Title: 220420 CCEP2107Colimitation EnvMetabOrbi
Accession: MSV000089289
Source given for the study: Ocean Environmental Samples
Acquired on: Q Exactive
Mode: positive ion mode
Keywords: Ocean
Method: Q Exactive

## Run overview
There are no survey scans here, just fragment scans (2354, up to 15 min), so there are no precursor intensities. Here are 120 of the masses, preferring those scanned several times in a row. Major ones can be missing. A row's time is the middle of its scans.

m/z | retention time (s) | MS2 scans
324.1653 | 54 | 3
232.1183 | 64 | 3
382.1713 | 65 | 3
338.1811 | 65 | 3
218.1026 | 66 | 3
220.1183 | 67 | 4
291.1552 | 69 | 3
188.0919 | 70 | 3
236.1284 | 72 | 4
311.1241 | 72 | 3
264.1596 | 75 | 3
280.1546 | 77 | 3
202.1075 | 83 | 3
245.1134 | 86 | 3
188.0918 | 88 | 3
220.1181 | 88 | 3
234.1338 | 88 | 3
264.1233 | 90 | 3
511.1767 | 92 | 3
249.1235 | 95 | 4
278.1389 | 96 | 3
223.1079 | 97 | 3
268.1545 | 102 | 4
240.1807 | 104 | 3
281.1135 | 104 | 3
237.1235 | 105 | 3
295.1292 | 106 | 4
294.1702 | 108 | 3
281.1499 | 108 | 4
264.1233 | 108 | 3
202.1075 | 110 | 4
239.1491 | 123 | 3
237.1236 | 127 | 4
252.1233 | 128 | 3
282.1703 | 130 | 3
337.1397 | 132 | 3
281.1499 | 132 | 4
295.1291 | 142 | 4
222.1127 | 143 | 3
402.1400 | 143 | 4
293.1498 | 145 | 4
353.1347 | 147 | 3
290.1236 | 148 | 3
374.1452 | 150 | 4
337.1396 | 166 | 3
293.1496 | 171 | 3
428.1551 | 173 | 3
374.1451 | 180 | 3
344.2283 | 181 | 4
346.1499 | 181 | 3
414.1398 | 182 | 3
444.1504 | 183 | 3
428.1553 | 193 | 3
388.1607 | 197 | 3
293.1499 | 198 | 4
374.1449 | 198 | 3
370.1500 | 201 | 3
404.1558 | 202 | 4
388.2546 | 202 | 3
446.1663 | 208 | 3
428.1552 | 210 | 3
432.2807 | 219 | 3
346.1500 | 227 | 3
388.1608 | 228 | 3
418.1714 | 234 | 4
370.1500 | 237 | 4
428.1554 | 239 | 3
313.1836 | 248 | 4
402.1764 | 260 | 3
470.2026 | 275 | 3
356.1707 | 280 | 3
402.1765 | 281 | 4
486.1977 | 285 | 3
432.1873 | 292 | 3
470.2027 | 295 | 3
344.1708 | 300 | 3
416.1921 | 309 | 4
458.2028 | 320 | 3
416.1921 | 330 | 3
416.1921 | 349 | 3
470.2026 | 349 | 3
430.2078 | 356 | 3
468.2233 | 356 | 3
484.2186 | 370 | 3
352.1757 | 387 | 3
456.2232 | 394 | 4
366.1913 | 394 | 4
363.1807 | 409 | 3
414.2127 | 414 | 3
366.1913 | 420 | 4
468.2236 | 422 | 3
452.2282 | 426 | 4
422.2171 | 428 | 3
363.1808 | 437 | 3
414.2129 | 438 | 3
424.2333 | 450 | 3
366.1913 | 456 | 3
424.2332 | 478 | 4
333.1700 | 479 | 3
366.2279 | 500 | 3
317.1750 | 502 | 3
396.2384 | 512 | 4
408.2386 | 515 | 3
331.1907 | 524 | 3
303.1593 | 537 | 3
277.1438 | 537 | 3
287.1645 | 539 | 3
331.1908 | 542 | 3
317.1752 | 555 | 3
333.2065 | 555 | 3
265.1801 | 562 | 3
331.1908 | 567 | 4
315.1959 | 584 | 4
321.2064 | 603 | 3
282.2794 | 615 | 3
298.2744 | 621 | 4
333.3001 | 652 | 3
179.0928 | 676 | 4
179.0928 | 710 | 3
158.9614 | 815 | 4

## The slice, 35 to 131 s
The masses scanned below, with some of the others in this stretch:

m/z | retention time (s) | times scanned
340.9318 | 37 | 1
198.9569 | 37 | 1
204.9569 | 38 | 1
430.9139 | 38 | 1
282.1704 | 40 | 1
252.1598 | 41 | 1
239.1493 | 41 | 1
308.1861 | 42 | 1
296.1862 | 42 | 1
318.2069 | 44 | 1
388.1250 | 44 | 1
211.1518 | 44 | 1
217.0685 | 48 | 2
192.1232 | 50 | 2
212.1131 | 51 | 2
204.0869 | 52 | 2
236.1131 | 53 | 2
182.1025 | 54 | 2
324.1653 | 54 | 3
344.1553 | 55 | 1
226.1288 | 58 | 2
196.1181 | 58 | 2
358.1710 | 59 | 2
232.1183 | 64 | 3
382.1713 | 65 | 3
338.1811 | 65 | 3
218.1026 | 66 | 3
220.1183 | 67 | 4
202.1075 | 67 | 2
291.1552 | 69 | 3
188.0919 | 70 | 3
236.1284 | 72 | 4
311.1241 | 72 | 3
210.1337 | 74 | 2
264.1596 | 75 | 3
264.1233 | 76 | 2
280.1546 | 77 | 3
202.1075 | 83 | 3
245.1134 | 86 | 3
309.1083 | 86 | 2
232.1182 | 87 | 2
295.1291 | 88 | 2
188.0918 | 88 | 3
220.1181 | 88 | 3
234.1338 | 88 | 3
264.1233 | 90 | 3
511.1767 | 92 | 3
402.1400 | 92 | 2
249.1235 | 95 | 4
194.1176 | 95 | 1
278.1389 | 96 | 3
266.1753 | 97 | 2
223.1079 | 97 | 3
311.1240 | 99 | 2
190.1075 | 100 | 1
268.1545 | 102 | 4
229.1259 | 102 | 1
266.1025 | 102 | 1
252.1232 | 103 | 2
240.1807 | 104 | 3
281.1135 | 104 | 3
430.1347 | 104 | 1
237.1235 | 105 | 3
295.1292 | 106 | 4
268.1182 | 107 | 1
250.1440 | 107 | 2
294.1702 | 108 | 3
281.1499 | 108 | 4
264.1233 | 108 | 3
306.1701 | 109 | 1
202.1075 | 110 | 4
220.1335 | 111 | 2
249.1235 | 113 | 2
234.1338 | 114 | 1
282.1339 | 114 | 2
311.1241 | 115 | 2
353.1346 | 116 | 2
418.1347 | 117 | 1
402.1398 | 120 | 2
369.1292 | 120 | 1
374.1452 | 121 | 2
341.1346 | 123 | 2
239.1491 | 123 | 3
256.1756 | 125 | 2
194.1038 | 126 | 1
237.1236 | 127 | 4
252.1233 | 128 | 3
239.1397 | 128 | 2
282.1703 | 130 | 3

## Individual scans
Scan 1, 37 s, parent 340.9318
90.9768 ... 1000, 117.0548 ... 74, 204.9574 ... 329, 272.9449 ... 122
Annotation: Reads as inorganic or metal-containing ion.

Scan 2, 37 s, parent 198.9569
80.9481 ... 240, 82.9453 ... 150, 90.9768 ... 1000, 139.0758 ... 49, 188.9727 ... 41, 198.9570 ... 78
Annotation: Reads as inorganic or metal-containing ion.

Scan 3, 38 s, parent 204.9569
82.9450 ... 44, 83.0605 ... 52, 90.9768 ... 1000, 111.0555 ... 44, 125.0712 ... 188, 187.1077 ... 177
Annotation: Reads as inorganic or metal-containing ion. A better scan would help confirm this.

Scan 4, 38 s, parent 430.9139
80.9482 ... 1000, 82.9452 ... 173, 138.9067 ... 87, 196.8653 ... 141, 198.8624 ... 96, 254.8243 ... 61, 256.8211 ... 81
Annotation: Reads as salt cluster ion.

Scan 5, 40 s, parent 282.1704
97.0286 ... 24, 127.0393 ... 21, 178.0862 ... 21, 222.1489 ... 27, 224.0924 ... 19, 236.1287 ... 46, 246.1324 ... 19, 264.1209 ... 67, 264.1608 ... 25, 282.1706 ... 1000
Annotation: Assigned product ions: 236.1287 C13H18NO3+, 222.1489 C13H20NO2+. Ion C15H24NO4+, likely [M+H]+ of C15H23NO4; structure open.

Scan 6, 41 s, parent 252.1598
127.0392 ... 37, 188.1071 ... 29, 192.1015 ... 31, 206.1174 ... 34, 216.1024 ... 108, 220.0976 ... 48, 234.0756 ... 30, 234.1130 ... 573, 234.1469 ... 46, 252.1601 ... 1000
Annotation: Peaks explained: 206.1174 C12H16NO2+, 127.0392 C6H7O3+. Ion formula probably C14H22NO3+.

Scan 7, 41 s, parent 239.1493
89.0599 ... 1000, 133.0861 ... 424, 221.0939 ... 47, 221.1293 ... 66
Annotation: [M+H]+ of C10H22O6, probably pentaethylene glycol, OCCOCCOCCOCCOCCO.
Possible structures for C10H22O6 [M+H]+ (probability): 0.78 pentaethylene glycol, OCCOCCOCCOCCOCCO; 0.22 other

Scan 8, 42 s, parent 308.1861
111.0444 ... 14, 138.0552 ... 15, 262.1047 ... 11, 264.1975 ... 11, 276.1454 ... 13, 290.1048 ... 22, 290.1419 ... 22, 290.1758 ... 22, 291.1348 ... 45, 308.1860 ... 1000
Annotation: Ion C17H26NO4+, likely [M+H]+ of C17H25NO4; structure open. A better scan would help confirm this.

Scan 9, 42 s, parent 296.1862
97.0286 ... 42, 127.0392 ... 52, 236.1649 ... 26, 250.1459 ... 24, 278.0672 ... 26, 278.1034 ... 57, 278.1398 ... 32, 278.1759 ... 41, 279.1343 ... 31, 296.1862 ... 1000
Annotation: Fragment formulas: 278.1759 C16H24NO3+, 236.1649 C14H22NO2+, 127.0392 C6H7O3+, 97.0286 C5H5O2+. Ion formula C16H26NO4+; adduct and structure open.

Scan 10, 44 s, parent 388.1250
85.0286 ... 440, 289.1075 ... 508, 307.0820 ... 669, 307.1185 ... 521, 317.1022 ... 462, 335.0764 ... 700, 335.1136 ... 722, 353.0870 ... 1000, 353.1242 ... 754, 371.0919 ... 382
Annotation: Fragments: 353.0870 C16H17O9+, 335.0764 C16H15O8+. Ion C16H22NO10+, likely [M+NH4]+ of C16H18O10; structure open.

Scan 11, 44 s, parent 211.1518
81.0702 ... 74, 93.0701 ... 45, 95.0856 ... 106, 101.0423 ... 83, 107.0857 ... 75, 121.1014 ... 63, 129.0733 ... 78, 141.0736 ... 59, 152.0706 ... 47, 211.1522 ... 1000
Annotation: Assigned product ions: 101.0423 C5H9S+, 95.0856 C7H11+. Ion formula C13H23S+; adduct and structure open.

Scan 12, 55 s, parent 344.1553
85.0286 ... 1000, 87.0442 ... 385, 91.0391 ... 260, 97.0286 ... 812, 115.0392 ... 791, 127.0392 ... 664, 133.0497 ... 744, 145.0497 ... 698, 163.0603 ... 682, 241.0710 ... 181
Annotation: Peaks explained: 115.0392 C5H7O3+, 97.0286 C5H5O2+, 85.0286 C4H5O2+. Level 3: related to the [M+NH4]+ ion of 3-Hexenylvicianoside, CCC=CCCOC1OC(COC2OCC(O)C(O)C2O)C(O)C(O)C1O, with -C5H8 (-68.0626 Da). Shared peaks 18, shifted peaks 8. Formula C12H22O10, [M+NH4]+. The scaffold is a hypothesis.

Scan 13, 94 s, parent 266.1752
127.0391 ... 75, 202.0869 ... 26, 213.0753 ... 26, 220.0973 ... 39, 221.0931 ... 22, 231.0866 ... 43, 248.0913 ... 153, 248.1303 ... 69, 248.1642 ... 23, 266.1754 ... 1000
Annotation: Assigned ions: 248.1642 C15H22NO2+, 127.0391 C6H7O3+. Ion formula probably C15H24NO3+.

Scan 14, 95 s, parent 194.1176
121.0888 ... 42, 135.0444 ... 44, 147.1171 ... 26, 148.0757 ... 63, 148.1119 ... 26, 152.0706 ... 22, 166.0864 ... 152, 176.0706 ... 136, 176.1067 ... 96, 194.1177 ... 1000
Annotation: Ion C11H16NO2+, likely [M+H]+ of C11H15NO2; structure open.

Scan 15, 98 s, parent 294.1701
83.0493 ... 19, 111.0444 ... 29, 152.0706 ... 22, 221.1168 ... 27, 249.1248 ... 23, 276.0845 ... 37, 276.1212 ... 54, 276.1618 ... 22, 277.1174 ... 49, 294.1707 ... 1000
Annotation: Peaks explained: 221.1168 C13H17O3+, 111.0444 C6H7O2+. Ion formula probably C16H24NO4+.

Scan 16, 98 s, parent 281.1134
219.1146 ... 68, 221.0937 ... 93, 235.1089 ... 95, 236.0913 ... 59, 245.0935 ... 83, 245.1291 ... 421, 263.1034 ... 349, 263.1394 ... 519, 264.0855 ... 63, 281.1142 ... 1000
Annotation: Ion formula probably C13H17N2O5+. This ion alone may not settle the call.

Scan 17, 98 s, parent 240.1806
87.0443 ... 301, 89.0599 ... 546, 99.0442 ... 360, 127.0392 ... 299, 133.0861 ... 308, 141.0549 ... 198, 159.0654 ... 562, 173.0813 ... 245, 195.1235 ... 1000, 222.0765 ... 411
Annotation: Ion C10H26NO5+, likely [M+NH4]+ of C10H22O5; structure open.

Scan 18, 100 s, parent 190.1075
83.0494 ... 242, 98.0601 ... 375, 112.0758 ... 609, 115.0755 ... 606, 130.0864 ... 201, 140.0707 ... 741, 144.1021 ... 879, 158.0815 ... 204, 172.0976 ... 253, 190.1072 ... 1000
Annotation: Assigned product ions: 172.0976 C8H14NO3+, 144.1021 C7H14NO2+, 140.0707 C7H10NO2+, 115.0755 C6H11O2+, 112.0758 C6H10NO+, 98.0601 C5H8NO+. Ion formula C8H16NO4+; adduct and structure open.

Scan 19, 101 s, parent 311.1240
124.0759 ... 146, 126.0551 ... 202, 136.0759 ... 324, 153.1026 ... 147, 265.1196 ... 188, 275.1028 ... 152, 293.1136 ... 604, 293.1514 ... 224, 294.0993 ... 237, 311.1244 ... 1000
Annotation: Fragment formulas: 293.1136 C14H17N2O5+, 265.1196 C13H17N2O4+, 136.0759 C8H10NO+, 126.0551 C6H8NO2+. Ion C14H19N2O6+, likely [M+H]+ of C14H18N2O6; structure open.

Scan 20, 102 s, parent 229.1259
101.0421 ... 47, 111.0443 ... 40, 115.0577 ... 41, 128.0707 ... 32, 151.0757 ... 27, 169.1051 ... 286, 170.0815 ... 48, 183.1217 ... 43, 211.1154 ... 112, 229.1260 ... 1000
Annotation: Assigned ions: 211.1154 C12H19OS+, 169.1051 C10H17S+, 101.0421 C5H9S+. Ion formula C12H21O2S+; adduct and structure open.

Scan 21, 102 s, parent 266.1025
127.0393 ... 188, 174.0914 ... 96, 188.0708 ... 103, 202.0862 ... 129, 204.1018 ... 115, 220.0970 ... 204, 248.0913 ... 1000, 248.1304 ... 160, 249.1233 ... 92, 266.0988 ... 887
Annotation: Ion C13H16NO5+, likely [M+H]+ of C13H15NO5; structure open. A better scan would help confirm this.

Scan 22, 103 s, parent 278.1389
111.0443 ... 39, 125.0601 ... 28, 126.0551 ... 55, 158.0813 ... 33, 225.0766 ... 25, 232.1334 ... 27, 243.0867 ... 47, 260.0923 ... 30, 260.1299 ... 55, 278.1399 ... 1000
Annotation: Peaks explained: 158.0813 C7H12NO3+, 126.0551 C6H8NO2+, 111.0443 C6H7O2+. Ion formula C15H20NO4+; adduct and structure open.

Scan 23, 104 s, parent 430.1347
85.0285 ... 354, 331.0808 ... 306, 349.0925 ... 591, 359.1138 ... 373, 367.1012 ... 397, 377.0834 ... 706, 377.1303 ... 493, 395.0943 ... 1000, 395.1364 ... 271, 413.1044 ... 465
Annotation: Assigned product ions: 349.0925 C17H17O8+, 331.0808 C17H15O7+, 85.0285 C4H5O2+. Ion C18H24NO11+, likely [M+NH4]+ of C18H20O11; structure open.

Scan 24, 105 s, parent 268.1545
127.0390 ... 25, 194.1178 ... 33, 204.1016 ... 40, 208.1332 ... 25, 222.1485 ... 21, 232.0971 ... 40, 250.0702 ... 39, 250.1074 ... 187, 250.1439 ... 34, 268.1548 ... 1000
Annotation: Fragment formulas: 250.1439 C14H20NO3+, 204.1016 C12H14NO2+, 194.1178 C11H16NO2+. Ion formula C14H22NO4+; adduct and structure open.

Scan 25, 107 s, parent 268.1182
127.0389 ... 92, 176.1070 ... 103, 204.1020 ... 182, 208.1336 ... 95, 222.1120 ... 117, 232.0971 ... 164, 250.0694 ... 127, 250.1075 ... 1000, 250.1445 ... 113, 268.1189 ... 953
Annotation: Assigned ions: 250.1075 C13H16NO4+, 204.1020 C12H14NO2+. Ion C13H18NO5+, likely [M+H]+ of C13H17NO5; structure open.

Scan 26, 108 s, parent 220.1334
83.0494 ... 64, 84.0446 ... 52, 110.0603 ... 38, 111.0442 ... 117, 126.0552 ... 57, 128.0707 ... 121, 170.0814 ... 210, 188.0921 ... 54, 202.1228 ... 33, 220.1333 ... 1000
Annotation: Assigned product ions: 128.0707 C6H10NO2+, 126.0552 C6H8NO2+, 111.0442 C6H7O2+, 110.0603 C6H8NO+, 84.0446 C4H6NO+, 83.0494 C5H7O+. Ion C13H18NO2+, likely [M+H]+ of C13H17NO2; structure open.

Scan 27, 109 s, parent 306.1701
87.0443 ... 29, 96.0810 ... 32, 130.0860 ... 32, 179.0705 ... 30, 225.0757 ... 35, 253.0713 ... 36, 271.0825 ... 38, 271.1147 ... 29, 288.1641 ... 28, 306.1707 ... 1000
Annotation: Fragments: 179.0705 C10H11O3+, 130.0860 C6H12NO2+, 96.0810 C6H10N+, 87.0443 C4H7O2+. Ion formula probably C17H24NO4+.

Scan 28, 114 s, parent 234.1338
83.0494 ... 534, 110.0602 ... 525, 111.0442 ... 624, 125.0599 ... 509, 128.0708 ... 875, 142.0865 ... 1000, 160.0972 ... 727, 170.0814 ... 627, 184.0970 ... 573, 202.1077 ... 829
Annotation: Peaks explained: 202.1077 C9H16NO4+, 160.0972 C7H14NO3+, 142.0865 C7H12NO2+, 128.0708 C6H10NO2+. [M+H]+ of C10H19NO5; a weak lead is N-(4-hydroxy-2,5-dimethoxy-6-methyloxan-3-yl)acetamide, COC1OC(C)C(OC)C(O)C1NC(C)=O or something close to it. Class: Organooxygen compounds.

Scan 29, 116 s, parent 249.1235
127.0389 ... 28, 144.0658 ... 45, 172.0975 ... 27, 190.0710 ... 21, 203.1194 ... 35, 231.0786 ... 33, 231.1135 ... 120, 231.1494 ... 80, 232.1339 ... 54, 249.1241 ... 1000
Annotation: Peaks explained: 231.1135 C13H15N2O2+, 172.0975 C8H14NO3+, 144.0658 C6H10NO3+, 127.0389 C6H7O3+. Ion formula probably C13H17N2O3+.

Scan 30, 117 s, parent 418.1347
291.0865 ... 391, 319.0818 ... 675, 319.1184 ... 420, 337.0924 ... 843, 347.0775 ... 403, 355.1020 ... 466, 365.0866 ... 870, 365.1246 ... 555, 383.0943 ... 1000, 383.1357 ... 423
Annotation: Assigned product ions: 365.0866 C17H17O9+, 355.1020 C16H19O9+, 347.0775 C17H15O8+, 337.0924 C16H17O8+, 319.0818 C16H15O7+, 291.0865 C15H15O6+. Ion formula probably C17H24NO11+.

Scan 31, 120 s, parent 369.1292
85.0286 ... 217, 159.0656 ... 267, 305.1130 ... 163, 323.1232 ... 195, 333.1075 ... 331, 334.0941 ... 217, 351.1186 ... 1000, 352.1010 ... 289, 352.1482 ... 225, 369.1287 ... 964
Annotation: Ion C16H21N2O8+, likely [M+H]+ of C16H20N2O8; structure open. A better scan would help confirm this.

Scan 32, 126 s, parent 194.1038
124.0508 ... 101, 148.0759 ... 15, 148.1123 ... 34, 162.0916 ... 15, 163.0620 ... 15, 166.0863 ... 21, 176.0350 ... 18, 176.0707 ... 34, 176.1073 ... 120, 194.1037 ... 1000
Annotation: Fragment formulas: 163.0620 C7H7N4O+, 124.0508 C5H6N3O+. Ion C8H12N5O+, likely [M+H]+ of C8H11N5O; structure open.

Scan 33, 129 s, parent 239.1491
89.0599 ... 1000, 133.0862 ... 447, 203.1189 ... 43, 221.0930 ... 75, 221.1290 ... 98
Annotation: [M+H]+ of C10H22O6, probably pentaethylene glycol, OCCOCCOCCOCCOCCO. Class: Organooxygen compounds.
Possible structures for C10H22O6 [M+H]+ (probability): 0.78 pentaethylene glycol, OCCOCCOCCOCCOCCO; 0.22 other

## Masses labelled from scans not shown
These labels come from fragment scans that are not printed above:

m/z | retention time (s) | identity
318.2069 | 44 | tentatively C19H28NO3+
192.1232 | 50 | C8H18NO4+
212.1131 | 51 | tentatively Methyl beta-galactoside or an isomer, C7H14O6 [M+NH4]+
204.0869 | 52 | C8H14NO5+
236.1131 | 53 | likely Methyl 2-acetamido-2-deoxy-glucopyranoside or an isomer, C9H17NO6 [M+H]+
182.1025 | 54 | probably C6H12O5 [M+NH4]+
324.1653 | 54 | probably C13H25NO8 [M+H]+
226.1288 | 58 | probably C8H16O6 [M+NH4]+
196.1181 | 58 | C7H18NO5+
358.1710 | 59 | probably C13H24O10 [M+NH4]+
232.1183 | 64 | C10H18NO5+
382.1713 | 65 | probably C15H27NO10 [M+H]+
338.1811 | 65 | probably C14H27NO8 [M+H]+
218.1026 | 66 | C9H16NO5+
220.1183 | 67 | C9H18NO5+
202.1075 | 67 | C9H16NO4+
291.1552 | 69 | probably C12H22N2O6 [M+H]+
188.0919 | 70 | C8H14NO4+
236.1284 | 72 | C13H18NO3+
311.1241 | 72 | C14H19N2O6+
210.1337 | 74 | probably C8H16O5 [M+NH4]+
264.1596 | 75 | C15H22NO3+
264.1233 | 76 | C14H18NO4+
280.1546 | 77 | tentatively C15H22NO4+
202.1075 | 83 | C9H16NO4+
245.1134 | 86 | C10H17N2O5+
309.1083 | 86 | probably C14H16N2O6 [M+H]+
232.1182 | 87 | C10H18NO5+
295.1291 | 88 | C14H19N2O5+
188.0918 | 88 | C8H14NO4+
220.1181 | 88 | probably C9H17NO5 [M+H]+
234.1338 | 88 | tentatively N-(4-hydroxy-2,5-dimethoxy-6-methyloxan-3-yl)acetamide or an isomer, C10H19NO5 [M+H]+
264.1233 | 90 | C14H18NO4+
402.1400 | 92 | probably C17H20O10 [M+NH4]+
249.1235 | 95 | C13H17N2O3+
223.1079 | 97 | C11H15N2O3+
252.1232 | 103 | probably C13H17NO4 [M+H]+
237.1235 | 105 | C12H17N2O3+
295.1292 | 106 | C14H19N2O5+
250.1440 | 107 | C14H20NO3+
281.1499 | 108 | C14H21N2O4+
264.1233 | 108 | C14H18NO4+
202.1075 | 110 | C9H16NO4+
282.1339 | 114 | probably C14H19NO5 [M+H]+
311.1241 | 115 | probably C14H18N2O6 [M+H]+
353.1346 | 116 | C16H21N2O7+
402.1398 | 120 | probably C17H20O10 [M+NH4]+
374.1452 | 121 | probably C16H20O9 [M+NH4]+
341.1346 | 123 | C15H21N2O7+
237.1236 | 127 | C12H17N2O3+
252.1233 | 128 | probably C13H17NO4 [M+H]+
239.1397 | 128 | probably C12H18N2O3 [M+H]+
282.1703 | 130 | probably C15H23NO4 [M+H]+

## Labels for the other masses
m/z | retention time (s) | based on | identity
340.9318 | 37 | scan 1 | probably an inorganic or metal-containing ion
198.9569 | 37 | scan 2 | probably an inorganic or metal-containing ion
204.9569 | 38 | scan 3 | probably an inorganic or metal-containing ion
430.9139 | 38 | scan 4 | probably a salt cluster ion
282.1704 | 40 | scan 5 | probably C15H23NO4 [M+H]+
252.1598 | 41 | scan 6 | tentatively C14H22NO3+
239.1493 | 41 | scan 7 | likely pentaethylene glycol, C10H22O6 [M+H]+, usually a lab contaminant
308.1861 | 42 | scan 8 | probably C17H25NO4 [M+H]+
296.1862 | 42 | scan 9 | C16H26NO4+
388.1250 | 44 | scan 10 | probably C16H18O10 [M+NH4]+
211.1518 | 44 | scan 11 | C13H23S+
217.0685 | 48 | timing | probably [M+Na]+ of the molecule that gives 212.1131 (tentatively Methyl beta-galactoside or an isomer)
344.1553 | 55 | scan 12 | probably C12H22O10 [M+NH4]+
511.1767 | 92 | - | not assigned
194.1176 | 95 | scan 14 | probably C11H15NO2 [M+H]+
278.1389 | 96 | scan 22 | C15H20NO4+
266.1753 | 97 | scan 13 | tentatively C15H24NO3+
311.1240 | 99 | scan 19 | probably C14H18N2O6 [M+H]+
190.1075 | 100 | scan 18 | C8H16NO4+
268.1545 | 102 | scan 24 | probably C14H22NO4+
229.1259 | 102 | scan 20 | C12H21O2S+
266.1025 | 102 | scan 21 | probably C13H15NO5 [M+H]+
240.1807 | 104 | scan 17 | probably C10H22O5 [M+NH4]+
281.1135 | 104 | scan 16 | tentatively C13H17N2O5+
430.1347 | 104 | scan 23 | probably C18H20O11 [M+NH4]+
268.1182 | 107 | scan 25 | probably C13H17NO5 [M+H]+
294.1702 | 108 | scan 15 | tentatively C16H24NO4+
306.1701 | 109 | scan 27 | tentatively C17H24NO4+
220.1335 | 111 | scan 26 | probably C13H17NO2 [M+H]+
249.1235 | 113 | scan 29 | tentatively C13H17N2O3+
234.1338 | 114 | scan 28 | tentatively N-(4-hydroxy-2,5-dimethoxy-6-methyloxan-3-yl)acetamide or an isomer, C10H19NO5 [M+H]+
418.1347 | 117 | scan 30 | tentatively C17H24NO11+
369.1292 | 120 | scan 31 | probably C16H20N2O8 [M+H]+
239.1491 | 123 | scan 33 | likely pentaethylene glycol, C10H22O6 [M+H]+, usually a lab contaminant
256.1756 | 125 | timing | probably [M+NH4]+ of the molecule that gives 239.1491 (likely pentaethylene glycol), usually a lab contaminant
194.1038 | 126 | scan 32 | probably C8H11N5O [M+H]+

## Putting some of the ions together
- At 51 s, 2 masses probably come from one molecule, tentatively Methyl beta-galactoside or an isomer (C7H14O6): 212.1131 [M+NH4]+ and 217.0685 [M+Na]+.
- At 123 s, 2 masses probably come from one molecule, likely pentaethylene glycol (C10H22O6), usually a lab contaminant: 239.1491 [M+H]+ and 256.1756 [M+NH4]+.